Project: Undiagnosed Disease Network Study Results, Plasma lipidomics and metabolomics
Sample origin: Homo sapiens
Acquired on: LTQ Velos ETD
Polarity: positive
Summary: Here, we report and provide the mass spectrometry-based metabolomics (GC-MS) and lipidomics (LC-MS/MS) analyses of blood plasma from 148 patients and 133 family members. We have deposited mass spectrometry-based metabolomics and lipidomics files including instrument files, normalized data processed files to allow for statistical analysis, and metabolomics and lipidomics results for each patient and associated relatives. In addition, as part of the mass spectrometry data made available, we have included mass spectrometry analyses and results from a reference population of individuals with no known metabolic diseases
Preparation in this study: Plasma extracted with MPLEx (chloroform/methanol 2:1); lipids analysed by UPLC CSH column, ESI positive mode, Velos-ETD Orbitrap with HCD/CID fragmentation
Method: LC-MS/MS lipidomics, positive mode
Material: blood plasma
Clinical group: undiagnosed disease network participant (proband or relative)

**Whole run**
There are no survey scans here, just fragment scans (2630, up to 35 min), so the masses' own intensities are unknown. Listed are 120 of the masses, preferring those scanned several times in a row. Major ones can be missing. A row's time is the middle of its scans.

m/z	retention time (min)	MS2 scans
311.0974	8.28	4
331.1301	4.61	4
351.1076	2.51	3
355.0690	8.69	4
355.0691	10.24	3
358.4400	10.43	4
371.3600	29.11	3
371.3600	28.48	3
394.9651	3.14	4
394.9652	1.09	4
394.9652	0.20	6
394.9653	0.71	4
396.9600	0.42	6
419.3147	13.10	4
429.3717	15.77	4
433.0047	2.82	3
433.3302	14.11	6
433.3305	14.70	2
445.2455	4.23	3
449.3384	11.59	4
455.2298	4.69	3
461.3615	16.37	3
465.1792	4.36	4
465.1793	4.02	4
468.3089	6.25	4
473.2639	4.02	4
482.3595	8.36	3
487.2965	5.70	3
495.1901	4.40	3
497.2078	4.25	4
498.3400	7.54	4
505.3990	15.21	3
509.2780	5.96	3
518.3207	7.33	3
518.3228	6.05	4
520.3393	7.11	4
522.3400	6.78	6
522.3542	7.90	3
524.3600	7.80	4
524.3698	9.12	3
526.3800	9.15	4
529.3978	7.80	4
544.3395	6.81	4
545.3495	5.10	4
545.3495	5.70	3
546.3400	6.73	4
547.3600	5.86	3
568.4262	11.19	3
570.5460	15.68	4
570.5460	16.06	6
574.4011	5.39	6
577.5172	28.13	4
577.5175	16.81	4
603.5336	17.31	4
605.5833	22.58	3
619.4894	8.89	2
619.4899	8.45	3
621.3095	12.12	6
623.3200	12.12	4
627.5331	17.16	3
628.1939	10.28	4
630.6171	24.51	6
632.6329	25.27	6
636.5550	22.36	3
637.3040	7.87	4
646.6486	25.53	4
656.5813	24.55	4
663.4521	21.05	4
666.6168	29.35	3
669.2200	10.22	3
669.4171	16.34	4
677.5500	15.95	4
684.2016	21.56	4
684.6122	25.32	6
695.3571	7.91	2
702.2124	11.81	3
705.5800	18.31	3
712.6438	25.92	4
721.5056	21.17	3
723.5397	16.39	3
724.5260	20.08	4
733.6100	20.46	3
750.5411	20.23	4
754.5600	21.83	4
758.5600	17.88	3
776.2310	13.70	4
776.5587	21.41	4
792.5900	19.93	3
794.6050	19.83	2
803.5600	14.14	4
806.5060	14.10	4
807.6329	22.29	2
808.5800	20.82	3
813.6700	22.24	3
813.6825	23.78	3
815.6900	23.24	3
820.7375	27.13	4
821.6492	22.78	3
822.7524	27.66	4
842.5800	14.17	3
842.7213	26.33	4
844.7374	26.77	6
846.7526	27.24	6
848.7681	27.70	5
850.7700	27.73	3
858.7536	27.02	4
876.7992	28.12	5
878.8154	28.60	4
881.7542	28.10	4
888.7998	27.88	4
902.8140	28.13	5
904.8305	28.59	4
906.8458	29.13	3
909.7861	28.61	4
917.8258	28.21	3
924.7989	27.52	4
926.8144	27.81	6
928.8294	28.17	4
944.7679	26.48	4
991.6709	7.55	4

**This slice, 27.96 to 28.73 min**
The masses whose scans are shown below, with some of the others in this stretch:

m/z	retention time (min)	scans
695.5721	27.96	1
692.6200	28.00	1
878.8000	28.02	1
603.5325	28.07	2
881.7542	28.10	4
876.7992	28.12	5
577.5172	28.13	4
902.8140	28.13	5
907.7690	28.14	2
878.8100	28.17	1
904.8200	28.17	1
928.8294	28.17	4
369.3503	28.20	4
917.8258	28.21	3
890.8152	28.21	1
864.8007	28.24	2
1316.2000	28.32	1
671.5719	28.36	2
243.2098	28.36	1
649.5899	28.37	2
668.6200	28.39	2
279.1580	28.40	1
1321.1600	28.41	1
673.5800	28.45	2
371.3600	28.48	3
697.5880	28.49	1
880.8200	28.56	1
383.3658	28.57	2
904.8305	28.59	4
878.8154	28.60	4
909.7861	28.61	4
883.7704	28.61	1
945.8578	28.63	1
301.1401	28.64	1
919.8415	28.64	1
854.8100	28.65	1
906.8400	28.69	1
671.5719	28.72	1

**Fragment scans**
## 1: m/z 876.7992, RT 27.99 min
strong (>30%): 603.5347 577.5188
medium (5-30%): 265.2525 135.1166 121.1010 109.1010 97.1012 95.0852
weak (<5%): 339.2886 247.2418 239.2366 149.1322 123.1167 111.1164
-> Lipid: TG 52:2 (C55H102O6, [M+NH4]+).
Peaks:
95.0852 C7H11+
97.1012 C7H13+
109.1010 C8H13+
121.1010 C9H13+
123.1167 C9H15+
135.1166 C10H15+
239.2366 C16H31O+
247.2418 C18H31+
265.2525 C18H33O+
577.5188 C37H69O4+
603.5347 C39H71O4+

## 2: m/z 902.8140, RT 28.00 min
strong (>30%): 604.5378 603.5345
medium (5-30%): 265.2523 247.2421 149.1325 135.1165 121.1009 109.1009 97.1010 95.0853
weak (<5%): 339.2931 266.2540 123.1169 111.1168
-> Lipid: TG 54:3 (C57H104O6, [M+NH4]+). Only the total of carbons and double bonds is known.
Peaks:
95.0853 C7H11+
97.1010 C7H13+
109.1009 C8H13+
121.1009 C9H13+
135.1165 C10H15+
149.1325 C11H17+
247.2421 C18H31+
265.2523 C18H33O+
603.5345 C39H71O4+

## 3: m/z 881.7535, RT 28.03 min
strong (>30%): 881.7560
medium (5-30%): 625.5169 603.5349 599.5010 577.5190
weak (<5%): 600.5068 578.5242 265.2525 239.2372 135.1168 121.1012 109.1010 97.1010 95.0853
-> Comes out with scan 1, and together they fit one molecule, C55H102O6, as [M+NH4]+ there and [M+Na]+ here. The ion is then C55H102NaO6+.
Peaks:
95.0853 C7H11+
109.1010 C8H13+
265.2525 C18H33O+
577.5190 C37H69O4+
603.5349 C39H71O4+
625.5169 C39H70NaO4+
881.7560 C55H102NaO6+ precursor

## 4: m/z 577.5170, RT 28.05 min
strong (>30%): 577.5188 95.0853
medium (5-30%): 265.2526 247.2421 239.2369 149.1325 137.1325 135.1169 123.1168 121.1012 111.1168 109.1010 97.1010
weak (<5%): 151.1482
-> Ion formula C37H69O4+; adduct and structure open. (p = 1.00). Likely class: Glycerolipids.
Peaks:
95.0853 C7H11+
97.1010 C7H13+
109.1010 C8H13+
111.1168 C8H15+
121.1012 C9H13+
123.1168 C9H15+
135.1169 C10H15+
137.1325 C10H17+
149.1325 C11H17+
151.1482 C11H19+
239.2369 C16H31O+
247.2421 C18H31+
265.2526 C18H33O+
577.5188 C37H69O4+ precursor

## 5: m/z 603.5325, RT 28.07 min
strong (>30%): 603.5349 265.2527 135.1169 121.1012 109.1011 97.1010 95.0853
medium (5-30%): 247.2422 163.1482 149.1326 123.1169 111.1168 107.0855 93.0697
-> Ion formula C39H71O4+; adduct and structure open. (p = 1.00).
Peaks:
93.0697 C7H9+
95.0853 C7H11+
97.1010 C7H13+
107.0855 C8H11+
109.1011 C8H13+
111.1168 C8H15+
121.1012 C9H13+
123.1169 C9H15+
135.1169 C10H15+
149.1326 C11H17+
163.1482 C12H19+
247.2422 C18H31+
265.2527 C18H33O+
603.5349 C39H71O4+ precursor

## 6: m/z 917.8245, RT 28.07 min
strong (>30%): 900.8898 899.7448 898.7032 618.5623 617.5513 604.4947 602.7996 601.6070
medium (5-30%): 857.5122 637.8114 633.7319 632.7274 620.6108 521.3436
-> Best ion formula, uncertain: C57H109N2O6+. A better scan would help confirm this.

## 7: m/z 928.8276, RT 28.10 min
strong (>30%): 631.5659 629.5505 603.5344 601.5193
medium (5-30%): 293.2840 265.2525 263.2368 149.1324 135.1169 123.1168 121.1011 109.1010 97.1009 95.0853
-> [M+NH4]+ of TG 56:4, C59H106O6 (rule-based lipid annotation). Sum composition; the individual chains are not resolved.
Peaks:
95.0853 C7H11+
97.1009 C7H13+
109.1010 C8H13+
121.1011 C9H13+
123.1168 C9H15+
135.1169 C10H15+
149.1324 C11H17+
263.2368 C18H31O+
265.2525 C18H33O+
293.2840 C20H37O+
601.5193 C39H69O4+
603.5344 C39H71O4+
629.5505 C41H73O4+
631.5659 C41H75O4+

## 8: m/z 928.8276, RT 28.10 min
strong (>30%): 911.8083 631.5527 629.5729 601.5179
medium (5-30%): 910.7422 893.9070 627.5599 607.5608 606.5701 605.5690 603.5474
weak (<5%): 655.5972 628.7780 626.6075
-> Ion formula C59H110NO6+; adduct and structure open. A better scan would help confirm this. (p = 0.90).
Peaks:
601.5179 C39H69O4+
629.5729 C38H77O6+
631.5527 C40H73NO4+•
911.8083 C59H107O6+ (loss of NH3)

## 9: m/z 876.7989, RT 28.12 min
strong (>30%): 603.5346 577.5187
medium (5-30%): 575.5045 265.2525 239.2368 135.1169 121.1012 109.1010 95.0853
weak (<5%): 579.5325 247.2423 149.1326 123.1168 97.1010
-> Level 3: TG 52:2 | C55H102O6 | [M+NH4]+. Only the total of carbons and double bonds is known.
Peaks:
95.0853 C7H11+
97.1010 C7H13+
109.1010 C8H13+
121.1012 C9H13+
123.1168 C9H15+
135.1169 C10H15+
239.2368 C16H31O+
247.2423 C18H31+
265.2525 C18H33O+
575.5045 C37H67O4+
577.5187 C37H69O4+
579.5325 C37H71O4+
603.5346 C39H71O4+

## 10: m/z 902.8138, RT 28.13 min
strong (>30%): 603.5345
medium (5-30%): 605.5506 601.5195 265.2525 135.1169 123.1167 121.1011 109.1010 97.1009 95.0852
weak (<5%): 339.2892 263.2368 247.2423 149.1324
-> Level 3: TG 54:3 | C57H104O6 | [M+NH4]+.
Peaks:
95.0852 C7H11+
97.1009 C7H13+
109.1010 C8H13+
121.1011 C9H13+
123.1167 C9H15+
135.1169 C10H15+
149.1324 C11H17+
247.2423 C18H31+
263.2368 C18H31O+
265.2525 C18H33O+
339.2892 C21H39O3+
601.5195 C39H69O4+
603.5345 C39H71O4+
605.5506 C39H73O4+

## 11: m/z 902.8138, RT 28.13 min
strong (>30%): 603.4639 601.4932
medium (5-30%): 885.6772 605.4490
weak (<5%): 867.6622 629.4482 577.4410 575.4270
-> Ion formula C57H108NO6+; adduct and structure open. A better scan would help confirm this. Much of the strong signal is not assigned to this ion.

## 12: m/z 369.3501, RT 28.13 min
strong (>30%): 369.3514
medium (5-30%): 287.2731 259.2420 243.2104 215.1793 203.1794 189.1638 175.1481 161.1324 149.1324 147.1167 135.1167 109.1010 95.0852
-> Ion formula C27H45+; adduct and structure open. (p = 1.00). Likely class: Steroids and steroid derivatives.
Peaks:
95.0852 C7H11+
109.1010 C8H13+
135.1167 C10H15+
147.1167 C11H15+
149.1324 C11H17+
161.1324 C12H17+
175.1481 C13H19+
189.1638 C14H21+
203.1794 C15H23+
215.1793 C16H23+
243.2104 C18H27+
259.2420 C19H31+
287.2731 C21H35+ (loss of C6H10)
369.3514 C27H45+ precursor

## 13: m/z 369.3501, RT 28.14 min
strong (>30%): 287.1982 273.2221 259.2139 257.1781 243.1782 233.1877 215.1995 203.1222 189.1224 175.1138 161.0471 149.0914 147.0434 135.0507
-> Ion formula C27H45+; adduct and structure open. A better scan would help confirm this. Much of the strong signal is not assigned to this ion.

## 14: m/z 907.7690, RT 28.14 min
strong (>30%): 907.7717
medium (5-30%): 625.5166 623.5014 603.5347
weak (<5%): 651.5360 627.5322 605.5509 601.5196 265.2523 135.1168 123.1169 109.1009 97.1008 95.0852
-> Elutes with scan 2, and together they fit one molecule, C57H104O6, as [M+NH4]+ there and [M+Na]+ here. The ion is then C57H104NaO6+.
Peaks:
95.0852 C7H11+
109.1009 C8H13+
265.2523 C18H33O+
601.5196 C39H69O4+
603.5347 C39H71O4+
605.5509 C39H73O4+
623.5014 C39H68NaO4+
907.7717 C57H104NaO6+ precursor

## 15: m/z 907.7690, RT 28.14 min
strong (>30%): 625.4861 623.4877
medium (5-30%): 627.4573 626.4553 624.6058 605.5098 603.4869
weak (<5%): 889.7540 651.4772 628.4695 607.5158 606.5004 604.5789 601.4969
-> Elutes with scan 2, and the two masses fit one molecule, C57H104O6, as [M+NH4]+ there and [M+Na]+ here. So this ion is probably C57H104NaO6+.

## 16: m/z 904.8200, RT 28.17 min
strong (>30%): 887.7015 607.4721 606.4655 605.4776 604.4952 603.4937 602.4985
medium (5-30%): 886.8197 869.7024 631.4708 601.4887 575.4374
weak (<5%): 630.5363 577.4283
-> Best ion formula, uncertain: C57H108NO6+. The selected precursor is its M+2 isotope peak.

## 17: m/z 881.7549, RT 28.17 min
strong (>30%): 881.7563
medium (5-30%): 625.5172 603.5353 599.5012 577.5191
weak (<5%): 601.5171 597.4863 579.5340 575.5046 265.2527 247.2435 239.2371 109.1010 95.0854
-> Comes out with scan 1, and the two masses fit one molecule, C55H102O6, as [M+NH4]+ there and [M+Na]+ here. So this ion is probably C55H102NaO6+.
Peaks:
95.0854 C7H11+
109.1010 C8H13+
239.2371 C16H31O+
265.2527 C18H33O+
575.5046 C37H67O4+
577.5191 C37H69O4+
579.5340 C37H71O4+
597.4863 C37H66NaO4+
603.5353 C39H71O4+
625.5172 C39H70NaO4+
881.7563 C55H102NaO6+ precursor

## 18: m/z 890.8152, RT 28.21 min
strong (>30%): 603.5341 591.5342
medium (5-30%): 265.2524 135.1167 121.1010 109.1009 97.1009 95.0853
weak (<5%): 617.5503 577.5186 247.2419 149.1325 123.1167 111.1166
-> triacylglycerol; TG 53:2; C56H104O6; [M+NH4]+.
Peaks:
95.0853 C7H11+
97.1009 C7H13+
109.1009 C8H13+
121.1010 C9H13+
123.1167 C9H15+
135.1167 C10H15+
247.2419 C18H31+
265.2524 C18H33O+
577.5186 C37H69O4+
591.5342 C38H71O4+
603.5341 C39H71O4+
617.5503 C40H73O4+

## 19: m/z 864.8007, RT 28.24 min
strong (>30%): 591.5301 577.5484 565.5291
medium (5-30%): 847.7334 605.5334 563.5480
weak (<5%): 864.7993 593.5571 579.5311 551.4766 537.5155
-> Best ion formula, uncertain: C54H106NO6+. A better scan would help confirm this.

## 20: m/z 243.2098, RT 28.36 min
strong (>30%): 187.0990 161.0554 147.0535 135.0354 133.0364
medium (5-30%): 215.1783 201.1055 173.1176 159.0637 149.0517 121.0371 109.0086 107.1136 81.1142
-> Ion formula C18H27+; adduct and structure open. A better scan would help confirm this. Much of the strong signal is not assigned to this ion.

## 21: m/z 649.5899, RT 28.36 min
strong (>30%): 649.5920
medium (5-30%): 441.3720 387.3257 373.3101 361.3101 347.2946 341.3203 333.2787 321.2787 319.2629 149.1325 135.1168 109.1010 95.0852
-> Best ion formula, uncertain: C45H77O2+. (p = 0.77).
Peaks:
95.0852 C7H11+
109.1010 C8H13+
135.1168 C10H15+
149.1325 C11H17+
319.2629 C21H35O2+
321.2787 C21H37O2+
333.2787 C22H37O2+
341.3203 C25H41+
347.2946 C23H39O2+
361.3101 C24H41O2+
373.3101 C25H41O2+
387.3257 C26H43O2+
441.3720 C30H49O2+
649.5920 C45H77O2+ precursor

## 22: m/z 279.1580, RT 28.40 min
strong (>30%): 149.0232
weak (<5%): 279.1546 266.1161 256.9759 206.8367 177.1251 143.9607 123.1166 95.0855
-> [M+H]+ of C16H22O4; a weak lead is Dibutyl phthalate, CCCCOC(=O)c1ccccc1C(=O)OCCCC or something close to it. (p = 0.52). Likely class: Benzene and substituted derivatives.
Peaks:
149.0232 C8H5O3+

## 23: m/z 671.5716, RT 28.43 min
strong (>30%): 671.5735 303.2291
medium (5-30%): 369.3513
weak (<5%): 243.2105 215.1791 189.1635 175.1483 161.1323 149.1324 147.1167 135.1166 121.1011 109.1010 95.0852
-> [M+Na]+ of C45H76O2. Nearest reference: CE 18:2; the fit is partial. The chain is known only by its carbons and double bonds. Class: cholesteryl ester.
Peaks:
121.1011 C9H13+
161.1323 C12H17+
303.2291 C18H32NaO2+
369.3513 C27H45+
671.5735 C45H76NaO2+ precursor

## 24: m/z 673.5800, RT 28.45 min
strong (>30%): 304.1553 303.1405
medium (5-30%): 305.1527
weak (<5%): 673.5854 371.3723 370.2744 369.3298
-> Best ion formula, uncertain: C45H76NaO2+. The selected precursor is its M+2 isotope peak.

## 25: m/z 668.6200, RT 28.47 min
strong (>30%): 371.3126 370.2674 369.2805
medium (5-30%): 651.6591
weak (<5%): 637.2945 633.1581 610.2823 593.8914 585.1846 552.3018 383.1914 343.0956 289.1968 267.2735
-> Best ion formula, uncertain: C41H82NO5+. A better scan would help confirm this. Much of the strong signal is not assigned to this ion.

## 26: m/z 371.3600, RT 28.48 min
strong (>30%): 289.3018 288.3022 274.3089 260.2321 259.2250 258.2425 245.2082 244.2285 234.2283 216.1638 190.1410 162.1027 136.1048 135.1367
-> Fragments with one fitting formula: 162.1027 C9H12N3+. No formula scored well. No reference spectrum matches.

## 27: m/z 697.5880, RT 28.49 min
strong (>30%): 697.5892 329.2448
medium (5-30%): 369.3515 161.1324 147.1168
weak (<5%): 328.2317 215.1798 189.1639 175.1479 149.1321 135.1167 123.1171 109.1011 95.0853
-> Likely formula C47H78O2 ([M+Na]+, ion C47H78NaO2+). (p = 0.95). Likely class: Steroids and steroid derivatives.
Peaks:
147.1168 C11H15+
161.1324 C12H17+
329.2448 C20H34NaO2+
369.3515 C27H45+
697.5892 C47H78NaO2+ precursor

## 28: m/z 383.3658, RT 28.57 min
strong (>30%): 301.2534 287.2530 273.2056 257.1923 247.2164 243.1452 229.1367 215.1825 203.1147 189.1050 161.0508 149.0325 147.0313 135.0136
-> Ion formula C28H47+; adduct and structure open. A better scan would help confirm this. Much of the strong signal is not assigned to this ion.

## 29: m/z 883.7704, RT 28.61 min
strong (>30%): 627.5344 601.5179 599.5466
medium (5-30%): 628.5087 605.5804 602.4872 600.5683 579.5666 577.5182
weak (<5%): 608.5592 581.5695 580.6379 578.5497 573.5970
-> Best ion formula, uncertain: C55H104NaO6+. A better scan would help confirm this.

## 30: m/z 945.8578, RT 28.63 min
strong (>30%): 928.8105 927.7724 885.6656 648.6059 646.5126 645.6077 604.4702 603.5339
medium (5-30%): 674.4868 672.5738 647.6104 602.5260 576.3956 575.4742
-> Best ion formula, uncertain: C59H113N2O6+. This ion alone may not settle the call.

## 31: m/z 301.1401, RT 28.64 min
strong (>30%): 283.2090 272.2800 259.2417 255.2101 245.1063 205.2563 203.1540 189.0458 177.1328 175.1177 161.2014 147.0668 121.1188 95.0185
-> Best ion formula, uncertain: C16H22NaO4+. A better scan would help confirm this. Much of the strong signal is not assigned to this ion.

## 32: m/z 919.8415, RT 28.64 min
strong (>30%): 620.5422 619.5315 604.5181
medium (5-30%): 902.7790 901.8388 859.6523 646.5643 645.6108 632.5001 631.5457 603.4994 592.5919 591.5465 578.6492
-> Best ion formula, uncertain: C57H111N2O6+. This ion alone may not settle the call.

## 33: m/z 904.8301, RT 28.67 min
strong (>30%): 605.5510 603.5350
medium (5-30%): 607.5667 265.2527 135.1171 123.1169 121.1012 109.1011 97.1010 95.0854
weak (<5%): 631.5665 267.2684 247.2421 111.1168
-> Lipid: TG 54:2 (C57H106O6, [M+NH4]+). Only the total of carbons and double bonds is known.
Peaks:
95.0854 C7H11+
97.1010 C7H13+
109.1011 C8H13+
121.1012 C9H13+
123.1169 C9H15+
135.1171 C10H15+
247.2421 C18H31+
265.2527 C18H33O+
267.2684 C18H35O+
603.5350 C39H71O4+
605.5510 C39H73O4+
607.5667 C39H75O4+
631.5665 C41H75O4+

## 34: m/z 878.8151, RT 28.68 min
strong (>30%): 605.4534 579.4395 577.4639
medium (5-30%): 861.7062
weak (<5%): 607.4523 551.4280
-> Best ion formula, uncertain: C55H108NO6+. Much of the strong signal is not assigned to this ion.

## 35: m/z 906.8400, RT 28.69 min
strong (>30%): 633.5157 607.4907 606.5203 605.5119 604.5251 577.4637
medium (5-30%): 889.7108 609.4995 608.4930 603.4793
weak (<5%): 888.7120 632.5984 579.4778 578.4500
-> Best ion formula, uncertain: C57H110NO6+.

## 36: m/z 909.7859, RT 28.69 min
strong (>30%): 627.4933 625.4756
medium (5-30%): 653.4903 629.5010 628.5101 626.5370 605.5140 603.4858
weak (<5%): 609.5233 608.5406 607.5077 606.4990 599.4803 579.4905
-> Comes out with scan 33, and together they fit one molecule, C57H106O6, as [M+NH4]+ there and [M+Na]+ here. The ion is then C57H106NaO6+.

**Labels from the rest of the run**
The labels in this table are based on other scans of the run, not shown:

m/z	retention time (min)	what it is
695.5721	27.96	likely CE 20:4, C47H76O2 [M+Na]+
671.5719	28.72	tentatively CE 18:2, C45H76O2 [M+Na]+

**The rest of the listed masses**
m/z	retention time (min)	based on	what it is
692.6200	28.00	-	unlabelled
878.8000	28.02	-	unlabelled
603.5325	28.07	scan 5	C39H71O4+
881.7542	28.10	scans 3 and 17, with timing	probably [M+Na]+ of the molecule that gives 876.7992 (TG 52:2)
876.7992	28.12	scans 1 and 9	TG 52:2, C55H102O6 [M+NH4]+
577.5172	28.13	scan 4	C37H69O4+
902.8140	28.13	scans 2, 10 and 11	TG 54:3, C57H104O6 [M+NH4]+
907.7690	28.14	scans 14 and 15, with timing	probably [M+Na]+ of the molecule that gives 902.8140 (TG 54:3)
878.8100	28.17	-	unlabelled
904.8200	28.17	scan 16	perhaps an isotope peak of C57H108NO6+
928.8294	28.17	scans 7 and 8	TG 56:4, C59H106O6 [M+NH4]+
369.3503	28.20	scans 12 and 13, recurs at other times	C27H45+ (perhaps background, or a peak's tail)
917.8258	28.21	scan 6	tentatively C57H109N2O6+
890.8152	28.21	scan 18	TG 53:2, C56H104O6 [M+NH4]+
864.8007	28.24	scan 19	tentatively C54H106NO6+
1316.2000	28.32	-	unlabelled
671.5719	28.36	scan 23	tentatively CE 18:2 or an isomer, C45H76O2 [M+Na]+
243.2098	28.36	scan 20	probably C18H27+ (the spectrum may be mixed)
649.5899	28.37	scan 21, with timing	probably [M+H]+ of the molecule that gives 671.5719 (tentatively CE 18:2 or an isomer)
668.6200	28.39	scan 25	tentatively C41H82NO5+ (the spectrum may be mixed)
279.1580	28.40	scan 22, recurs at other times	tentatively Dibutyl phthalate or an isomer, C16H22O4 [M+H]+, usually a lab contaminant (perhaps background, or a peak's tail)
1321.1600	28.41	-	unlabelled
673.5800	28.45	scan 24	perhaps an isotope peak of C45H76NaO2+
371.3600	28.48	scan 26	unlabelled
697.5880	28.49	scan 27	probably C47H78O2 [M+Na]+
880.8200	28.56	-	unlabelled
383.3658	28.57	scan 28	probably C28H47+ (the spectrum may be mixed)
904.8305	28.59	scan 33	TG 54:2, C57H106O6 [M+NH4]+
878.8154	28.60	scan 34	tentatively C55H108NO6+ (the spectrum may be mixed)
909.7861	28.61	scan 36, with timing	probably [M+Na]+ of the molecule that gives 904.8305 (TG 54:2)
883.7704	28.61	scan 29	tentatively C55H104NaO6+
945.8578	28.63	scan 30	tentatively C59H113N2O6+
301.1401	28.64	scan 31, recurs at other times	tentatively C16H22NaO4+ (the spectrum may be mixed) (perhaps background, or a peak's tail)
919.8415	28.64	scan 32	tentatively C57H111N2O6+
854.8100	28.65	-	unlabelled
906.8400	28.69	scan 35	perhaps an isotope peak of C57H110NO6+

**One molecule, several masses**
- At 28.12 min, 2 masses probably come from one molecule, TG 52:2 (C55H102O6): 876.7992 [M+NH4]+ and 881.7542 [M+Na]+.
- At 28.13 min, 2 masses probably come from one molecule, TG 54:3 (C57H104O6): 902.8140 [M+NH4]+ and 907.7690 [M+Na]+.
- At 28.36 min, 2 masses probably come from one molecule, tentatively CE 18:2 or an isomer (C45H76O2): 671.5719 [M+Na]+ and 649.5899 [M+H]+.
- At 28.59 min, 2 masses probably come from one molecule, TG 54:2 (C57H106O6): 904.8305 [M+NH4]+ and 909.7861 [M+Na]+.